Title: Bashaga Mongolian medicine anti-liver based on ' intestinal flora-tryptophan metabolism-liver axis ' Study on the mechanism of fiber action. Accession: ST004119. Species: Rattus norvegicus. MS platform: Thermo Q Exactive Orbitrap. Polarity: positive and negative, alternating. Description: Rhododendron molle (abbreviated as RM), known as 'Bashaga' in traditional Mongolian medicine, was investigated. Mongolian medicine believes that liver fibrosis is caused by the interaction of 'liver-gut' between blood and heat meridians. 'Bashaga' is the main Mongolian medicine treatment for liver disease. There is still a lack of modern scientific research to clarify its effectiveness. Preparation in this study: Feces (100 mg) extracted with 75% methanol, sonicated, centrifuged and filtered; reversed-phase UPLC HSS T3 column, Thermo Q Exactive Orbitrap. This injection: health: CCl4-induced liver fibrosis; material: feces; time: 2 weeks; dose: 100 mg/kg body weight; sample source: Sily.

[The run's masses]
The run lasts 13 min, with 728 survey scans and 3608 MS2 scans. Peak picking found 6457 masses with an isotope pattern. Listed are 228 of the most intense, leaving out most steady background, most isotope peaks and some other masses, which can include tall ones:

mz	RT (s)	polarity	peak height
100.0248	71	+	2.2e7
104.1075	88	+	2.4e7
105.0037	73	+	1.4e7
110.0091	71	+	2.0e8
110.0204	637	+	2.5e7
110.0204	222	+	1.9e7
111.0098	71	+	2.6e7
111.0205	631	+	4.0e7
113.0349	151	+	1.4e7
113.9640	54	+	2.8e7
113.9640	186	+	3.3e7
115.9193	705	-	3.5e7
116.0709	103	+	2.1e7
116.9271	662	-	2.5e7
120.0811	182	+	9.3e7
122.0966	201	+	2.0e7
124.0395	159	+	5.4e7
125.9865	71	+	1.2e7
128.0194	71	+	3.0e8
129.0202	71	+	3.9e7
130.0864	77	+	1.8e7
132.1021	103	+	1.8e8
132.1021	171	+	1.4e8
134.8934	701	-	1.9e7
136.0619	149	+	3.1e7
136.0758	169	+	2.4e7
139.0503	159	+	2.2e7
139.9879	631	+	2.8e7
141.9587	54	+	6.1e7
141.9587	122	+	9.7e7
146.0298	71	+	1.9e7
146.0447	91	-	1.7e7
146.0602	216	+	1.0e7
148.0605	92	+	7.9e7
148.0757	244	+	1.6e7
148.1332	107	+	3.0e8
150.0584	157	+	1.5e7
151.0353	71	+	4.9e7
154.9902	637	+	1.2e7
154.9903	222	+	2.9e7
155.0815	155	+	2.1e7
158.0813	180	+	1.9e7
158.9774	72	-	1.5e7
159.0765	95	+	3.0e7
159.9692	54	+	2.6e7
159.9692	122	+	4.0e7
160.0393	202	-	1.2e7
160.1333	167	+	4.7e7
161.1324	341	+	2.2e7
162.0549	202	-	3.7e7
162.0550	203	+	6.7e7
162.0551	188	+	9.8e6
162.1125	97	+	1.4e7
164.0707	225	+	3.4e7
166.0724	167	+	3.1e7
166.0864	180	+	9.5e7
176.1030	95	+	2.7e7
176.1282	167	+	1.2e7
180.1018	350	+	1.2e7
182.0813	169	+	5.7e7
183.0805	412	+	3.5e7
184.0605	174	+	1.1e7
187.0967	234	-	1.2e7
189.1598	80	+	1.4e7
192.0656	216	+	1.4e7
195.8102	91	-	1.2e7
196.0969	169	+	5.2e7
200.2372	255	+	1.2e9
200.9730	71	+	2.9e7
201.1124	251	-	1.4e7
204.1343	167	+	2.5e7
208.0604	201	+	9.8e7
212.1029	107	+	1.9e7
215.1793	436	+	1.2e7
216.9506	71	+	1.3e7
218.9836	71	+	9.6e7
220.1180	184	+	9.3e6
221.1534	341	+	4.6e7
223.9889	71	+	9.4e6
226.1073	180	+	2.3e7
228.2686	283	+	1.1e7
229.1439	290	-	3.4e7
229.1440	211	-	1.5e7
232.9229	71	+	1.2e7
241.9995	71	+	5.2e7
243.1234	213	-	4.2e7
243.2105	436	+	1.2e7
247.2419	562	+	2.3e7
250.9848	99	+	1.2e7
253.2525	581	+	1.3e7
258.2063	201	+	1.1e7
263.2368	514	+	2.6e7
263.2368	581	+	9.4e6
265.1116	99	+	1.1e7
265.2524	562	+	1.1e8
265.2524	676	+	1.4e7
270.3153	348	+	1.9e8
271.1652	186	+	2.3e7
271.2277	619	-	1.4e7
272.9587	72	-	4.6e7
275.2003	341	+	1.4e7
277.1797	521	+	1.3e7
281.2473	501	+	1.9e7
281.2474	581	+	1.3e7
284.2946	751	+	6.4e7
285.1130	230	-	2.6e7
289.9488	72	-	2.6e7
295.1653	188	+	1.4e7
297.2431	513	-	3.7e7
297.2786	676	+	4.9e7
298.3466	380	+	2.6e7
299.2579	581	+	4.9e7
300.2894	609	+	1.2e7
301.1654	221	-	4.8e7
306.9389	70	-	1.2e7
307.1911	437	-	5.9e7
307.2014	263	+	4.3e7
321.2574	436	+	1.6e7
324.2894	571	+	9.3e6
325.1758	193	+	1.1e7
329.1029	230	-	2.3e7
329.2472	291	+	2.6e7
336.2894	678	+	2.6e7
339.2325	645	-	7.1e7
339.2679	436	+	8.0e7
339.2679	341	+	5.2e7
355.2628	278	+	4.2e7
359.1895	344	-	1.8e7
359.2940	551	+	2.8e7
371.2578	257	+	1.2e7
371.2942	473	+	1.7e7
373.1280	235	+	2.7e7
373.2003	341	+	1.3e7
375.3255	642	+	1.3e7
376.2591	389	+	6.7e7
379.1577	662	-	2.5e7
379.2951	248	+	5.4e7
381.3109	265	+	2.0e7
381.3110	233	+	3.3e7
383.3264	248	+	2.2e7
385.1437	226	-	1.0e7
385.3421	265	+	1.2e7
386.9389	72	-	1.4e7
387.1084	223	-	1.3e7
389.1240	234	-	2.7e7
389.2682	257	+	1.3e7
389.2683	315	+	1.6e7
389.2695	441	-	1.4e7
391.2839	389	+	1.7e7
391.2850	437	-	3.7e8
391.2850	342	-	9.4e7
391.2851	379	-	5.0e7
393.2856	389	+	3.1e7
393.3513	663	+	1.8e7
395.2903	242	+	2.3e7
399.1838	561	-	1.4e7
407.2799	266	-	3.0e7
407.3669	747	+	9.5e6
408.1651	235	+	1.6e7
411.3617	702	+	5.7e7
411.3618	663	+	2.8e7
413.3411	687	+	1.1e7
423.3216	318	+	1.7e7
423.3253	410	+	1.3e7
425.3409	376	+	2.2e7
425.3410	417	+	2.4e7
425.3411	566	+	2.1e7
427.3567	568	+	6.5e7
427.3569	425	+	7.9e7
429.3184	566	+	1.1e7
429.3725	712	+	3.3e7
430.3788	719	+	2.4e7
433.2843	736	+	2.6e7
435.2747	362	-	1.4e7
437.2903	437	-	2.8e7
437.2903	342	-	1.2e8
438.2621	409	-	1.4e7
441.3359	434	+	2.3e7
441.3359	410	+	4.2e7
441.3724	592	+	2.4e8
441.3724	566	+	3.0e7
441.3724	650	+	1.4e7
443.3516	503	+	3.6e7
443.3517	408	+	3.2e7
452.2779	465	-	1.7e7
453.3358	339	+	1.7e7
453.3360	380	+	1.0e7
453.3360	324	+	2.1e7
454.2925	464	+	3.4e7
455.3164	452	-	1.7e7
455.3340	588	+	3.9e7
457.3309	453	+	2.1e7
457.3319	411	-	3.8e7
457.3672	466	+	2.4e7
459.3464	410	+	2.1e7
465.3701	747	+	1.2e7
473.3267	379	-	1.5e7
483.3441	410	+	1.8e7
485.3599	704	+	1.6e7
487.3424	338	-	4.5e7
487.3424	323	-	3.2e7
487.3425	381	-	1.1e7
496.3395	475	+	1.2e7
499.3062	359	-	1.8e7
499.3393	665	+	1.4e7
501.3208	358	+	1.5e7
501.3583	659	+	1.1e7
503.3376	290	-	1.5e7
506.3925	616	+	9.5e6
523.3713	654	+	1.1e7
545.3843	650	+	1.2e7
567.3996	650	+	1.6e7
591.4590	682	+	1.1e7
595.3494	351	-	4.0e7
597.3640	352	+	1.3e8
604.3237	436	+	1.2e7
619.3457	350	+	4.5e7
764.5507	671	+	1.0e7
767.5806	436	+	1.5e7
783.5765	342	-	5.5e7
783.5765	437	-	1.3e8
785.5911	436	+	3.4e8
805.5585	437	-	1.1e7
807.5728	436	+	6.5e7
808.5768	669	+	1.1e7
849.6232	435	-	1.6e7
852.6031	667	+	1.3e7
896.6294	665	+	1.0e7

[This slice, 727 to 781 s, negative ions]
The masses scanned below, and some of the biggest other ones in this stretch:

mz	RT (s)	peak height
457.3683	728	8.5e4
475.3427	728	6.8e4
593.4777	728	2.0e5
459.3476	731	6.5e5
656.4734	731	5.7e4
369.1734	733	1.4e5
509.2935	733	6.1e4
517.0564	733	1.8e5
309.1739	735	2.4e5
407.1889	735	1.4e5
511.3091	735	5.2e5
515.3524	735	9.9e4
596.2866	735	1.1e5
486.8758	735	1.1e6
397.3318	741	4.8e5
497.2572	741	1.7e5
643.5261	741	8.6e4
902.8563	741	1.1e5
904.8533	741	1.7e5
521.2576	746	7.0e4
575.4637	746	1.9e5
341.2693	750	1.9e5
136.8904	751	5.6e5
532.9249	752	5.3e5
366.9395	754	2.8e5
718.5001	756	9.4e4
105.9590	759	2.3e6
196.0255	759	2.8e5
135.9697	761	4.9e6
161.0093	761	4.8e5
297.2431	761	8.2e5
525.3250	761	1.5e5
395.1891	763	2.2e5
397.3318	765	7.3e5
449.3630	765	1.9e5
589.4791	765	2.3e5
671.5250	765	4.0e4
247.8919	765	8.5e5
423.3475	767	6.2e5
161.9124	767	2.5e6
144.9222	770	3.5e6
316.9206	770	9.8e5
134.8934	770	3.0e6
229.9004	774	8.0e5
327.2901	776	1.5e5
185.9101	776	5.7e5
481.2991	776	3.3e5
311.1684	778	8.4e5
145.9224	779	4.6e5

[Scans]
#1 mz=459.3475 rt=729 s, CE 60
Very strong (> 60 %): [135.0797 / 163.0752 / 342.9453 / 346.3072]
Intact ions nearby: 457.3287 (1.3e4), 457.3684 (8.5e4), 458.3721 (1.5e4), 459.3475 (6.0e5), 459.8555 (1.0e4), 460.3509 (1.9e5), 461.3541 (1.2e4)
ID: Tentative composition C29H47O4-.

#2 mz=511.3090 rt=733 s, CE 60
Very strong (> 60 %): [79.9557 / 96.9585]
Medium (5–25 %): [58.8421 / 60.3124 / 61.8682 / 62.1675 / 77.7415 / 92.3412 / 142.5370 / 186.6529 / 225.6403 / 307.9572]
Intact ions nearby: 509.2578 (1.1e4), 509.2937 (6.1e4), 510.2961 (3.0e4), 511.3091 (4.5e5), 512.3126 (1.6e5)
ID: The ion is C28H47O6S-. This ion alone may not settle the call. Much of the strong signal is not assigned to this ion.

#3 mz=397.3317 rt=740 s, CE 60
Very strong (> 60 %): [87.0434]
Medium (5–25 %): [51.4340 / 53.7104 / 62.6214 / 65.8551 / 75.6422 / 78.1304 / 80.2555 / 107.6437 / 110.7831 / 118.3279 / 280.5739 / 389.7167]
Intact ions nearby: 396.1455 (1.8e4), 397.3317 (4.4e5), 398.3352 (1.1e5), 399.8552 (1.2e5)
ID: The ion is C24H45O4-. A better scan would help confirm this. Much of the strong signal is not assigned to this ion.

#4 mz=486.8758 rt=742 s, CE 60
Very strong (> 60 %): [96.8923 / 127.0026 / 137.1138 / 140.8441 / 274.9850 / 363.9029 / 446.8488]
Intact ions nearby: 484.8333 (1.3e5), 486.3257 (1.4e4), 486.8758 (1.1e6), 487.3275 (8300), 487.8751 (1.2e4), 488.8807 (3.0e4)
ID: Likely inorganic or metal-containing ion. (p = 0.65)

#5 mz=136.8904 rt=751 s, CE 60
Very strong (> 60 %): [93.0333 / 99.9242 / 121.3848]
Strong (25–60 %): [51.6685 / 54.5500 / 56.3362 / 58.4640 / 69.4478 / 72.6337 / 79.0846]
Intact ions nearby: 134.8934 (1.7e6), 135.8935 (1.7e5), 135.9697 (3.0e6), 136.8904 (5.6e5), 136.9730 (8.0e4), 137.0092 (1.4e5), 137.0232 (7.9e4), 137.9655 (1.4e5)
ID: Likely inorganic or metal-containing ion. A better scan would help confirm this. (p = 0.78)

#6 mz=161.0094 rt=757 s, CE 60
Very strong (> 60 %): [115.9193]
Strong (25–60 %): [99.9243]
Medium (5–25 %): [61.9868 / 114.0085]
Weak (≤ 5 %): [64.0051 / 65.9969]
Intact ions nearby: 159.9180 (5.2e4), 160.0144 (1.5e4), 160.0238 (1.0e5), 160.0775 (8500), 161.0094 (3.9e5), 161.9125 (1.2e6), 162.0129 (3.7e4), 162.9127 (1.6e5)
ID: Likely inorganic or metal-containing ion. (p = 0.80)

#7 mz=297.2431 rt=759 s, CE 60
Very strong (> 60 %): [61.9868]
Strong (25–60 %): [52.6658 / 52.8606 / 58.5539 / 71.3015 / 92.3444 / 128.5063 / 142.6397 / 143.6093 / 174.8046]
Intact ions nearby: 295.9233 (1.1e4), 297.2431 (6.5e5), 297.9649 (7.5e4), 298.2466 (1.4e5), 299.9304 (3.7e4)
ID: Tentative composition C18H33O3-. A better scan would help confirm this. Much of the strong signal is not assigned to this ion.

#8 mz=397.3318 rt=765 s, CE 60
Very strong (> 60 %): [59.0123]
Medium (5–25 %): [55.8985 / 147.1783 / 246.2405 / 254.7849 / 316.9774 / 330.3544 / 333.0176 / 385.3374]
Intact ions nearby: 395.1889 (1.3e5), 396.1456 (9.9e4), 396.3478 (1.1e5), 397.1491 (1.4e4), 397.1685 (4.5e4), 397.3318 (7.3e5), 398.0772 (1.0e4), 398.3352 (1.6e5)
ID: Tentative composition C24H45O4-. Much of the strong signal is not assigned to this ion.

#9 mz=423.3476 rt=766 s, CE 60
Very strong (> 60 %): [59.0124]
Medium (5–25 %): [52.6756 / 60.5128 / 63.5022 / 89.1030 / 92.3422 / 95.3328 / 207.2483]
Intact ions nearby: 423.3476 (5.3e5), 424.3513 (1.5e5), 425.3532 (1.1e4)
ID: Tentative composition C26H47O4-.

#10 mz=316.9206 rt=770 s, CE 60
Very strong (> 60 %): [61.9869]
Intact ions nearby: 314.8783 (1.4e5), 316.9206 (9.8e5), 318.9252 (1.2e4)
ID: Tentative composition C7H8ClO6P2S-. A better scan would help confirm this. Much of the strong signal is not assigned to this ion.

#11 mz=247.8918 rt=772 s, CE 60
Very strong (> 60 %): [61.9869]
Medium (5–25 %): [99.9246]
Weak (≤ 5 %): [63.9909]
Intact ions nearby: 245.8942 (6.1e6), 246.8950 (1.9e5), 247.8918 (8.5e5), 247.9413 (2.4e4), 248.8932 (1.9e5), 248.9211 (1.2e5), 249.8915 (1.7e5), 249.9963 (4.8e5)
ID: Likely inorganic or metal-containing ion. A better scan would help confirm this. (p = 0.78)

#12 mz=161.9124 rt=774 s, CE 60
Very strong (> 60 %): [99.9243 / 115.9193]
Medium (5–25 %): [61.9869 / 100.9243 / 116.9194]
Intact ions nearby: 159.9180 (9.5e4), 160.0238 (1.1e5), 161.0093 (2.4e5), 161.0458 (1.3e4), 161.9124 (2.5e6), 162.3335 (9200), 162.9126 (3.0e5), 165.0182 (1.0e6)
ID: Likely inorganic or metal-containing ion. (p = 0.80)

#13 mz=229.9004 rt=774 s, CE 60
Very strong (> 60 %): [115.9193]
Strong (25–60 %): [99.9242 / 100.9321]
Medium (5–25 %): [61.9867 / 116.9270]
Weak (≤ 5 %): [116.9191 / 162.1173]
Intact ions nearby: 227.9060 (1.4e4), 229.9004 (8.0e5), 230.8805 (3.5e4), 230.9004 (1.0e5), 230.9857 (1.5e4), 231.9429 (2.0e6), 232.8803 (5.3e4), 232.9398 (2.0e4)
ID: Likely inorganic or metal-containing ion. (p = 0.80)

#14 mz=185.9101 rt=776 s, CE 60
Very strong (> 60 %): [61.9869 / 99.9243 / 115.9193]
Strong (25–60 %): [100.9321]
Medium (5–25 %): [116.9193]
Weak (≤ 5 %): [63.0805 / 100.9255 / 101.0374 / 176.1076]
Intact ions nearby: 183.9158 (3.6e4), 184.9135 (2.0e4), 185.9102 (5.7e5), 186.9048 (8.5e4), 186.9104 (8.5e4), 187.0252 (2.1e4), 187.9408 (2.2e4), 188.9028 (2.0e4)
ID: Likely inorganic or metal-containing ion. (p = 0.80)

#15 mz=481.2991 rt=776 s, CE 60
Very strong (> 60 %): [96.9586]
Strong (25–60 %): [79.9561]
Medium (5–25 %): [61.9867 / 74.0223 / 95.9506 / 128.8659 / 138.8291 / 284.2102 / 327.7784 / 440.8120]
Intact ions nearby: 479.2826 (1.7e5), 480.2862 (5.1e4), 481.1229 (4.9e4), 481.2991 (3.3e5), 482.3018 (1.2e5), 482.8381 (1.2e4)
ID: Tentative composition C27H45O5S-.

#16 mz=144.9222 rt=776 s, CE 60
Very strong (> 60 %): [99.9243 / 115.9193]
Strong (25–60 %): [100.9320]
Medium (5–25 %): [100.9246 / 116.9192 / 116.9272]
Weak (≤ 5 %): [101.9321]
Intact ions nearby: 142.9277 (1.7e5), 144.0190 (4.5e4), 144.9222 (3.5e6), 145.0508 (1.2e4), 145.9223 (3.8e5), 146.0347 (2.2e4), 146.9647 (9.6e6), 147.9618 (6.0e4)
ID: Likely inorganic or metal-containing ion. (p = 0.80)

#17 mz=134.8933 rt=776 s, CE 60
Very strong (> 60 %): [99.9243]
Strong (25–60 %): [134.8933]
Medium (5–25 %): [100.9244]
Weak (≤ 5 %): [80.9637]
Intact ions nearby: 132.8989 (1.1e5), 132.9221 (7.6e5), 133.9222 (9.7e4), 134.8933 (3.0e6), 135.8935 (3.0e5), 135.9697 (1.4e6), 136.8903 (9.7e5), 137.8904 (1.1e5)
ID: Likely inorganic or metal-containing ion. (p = 0.80)

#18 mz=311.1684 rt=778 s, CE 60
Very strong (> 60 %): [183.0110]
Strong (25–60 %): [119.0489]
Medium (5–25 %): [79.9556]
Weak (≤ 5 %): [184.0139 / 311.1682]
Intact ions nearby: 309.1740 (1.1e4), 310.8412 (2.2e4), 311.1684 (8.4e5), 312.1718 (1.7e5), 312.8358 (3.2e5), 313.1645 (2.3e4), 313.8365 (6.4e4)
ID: The ion is C17H27O3S-. A better scan would help confirm this.

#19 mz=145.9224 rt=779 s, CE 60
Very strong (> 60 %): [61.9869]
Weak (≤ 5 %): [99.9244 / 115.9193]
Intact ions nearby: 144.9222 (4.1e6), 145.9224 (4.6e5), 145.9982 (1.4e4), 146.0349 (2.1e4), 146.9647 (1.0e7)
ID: Likely inorganic or metal-containing ion. (p = 0.80)

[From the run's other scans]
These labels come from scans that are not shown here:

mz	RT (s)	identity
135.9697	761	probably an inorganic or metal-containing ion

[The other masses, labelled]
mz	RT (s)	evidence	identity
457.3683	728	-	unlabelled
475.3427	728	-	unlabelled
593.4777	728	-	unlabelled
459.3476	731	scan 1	tentatively C29H47O4-
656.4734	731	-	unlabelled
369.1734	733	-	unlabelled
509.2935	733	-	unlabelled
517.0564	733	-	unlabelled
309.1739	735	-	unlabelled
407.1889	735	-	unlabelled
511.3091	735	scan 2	probably C28H47O6S- (the spectrum may be mixed)
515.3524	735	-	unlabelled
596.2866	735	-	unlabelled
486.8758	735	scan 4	probably an inorganic or metal-containing ion
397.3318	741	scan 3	probably C24H45O4- (the spectrum may be mixed)
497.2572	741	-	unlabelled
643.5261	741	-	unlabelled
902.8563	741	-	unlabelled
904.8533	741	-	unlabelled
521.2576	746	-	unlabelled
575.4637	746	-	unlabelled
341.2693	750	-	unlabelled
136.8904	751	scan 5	probably an inorganic or metal-containing ion
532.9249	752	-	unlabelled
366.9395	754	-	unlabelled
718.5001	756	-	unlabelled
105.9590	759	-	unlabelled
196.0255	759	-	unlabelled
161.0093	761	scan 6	probably an inorganic or metal-containing ion
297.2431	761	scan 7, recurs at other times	tentatively C18H33O3- (the spectrum may be mixed) (perhaps background, or a peak's tail)
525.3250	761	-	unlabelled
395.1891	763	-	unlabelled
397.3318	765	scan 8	tentatively C24H45O4- (the spectrum may be mixed)
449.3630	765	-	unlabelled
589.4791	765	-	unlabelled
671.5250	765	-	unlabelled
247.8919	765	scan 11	probably an inorganic or metal-containing ion
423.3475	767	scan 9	tentatively C26H47O4-
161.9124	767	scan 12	probably an inorganic or metal-containing ion
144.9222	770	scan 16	probably an inorganic or metal-containing ion
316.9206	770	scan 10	tentatively C7H8ClO6P2S- (the spectrum may be mixed)
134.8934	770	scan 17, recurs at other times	probably an inorganic or metal-containing ion (perhaps background, or a peak's tail)
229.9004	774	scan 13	probably an inorganic or metal-containing ion
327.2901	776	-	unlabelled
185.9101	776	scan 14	probably an inorganic or metal-containing ion
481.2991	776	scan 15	tentatively C27H45O5S-
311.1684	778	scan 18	probably C17H27O3S-
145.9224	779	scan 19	probably an inorganic or metal-containing ion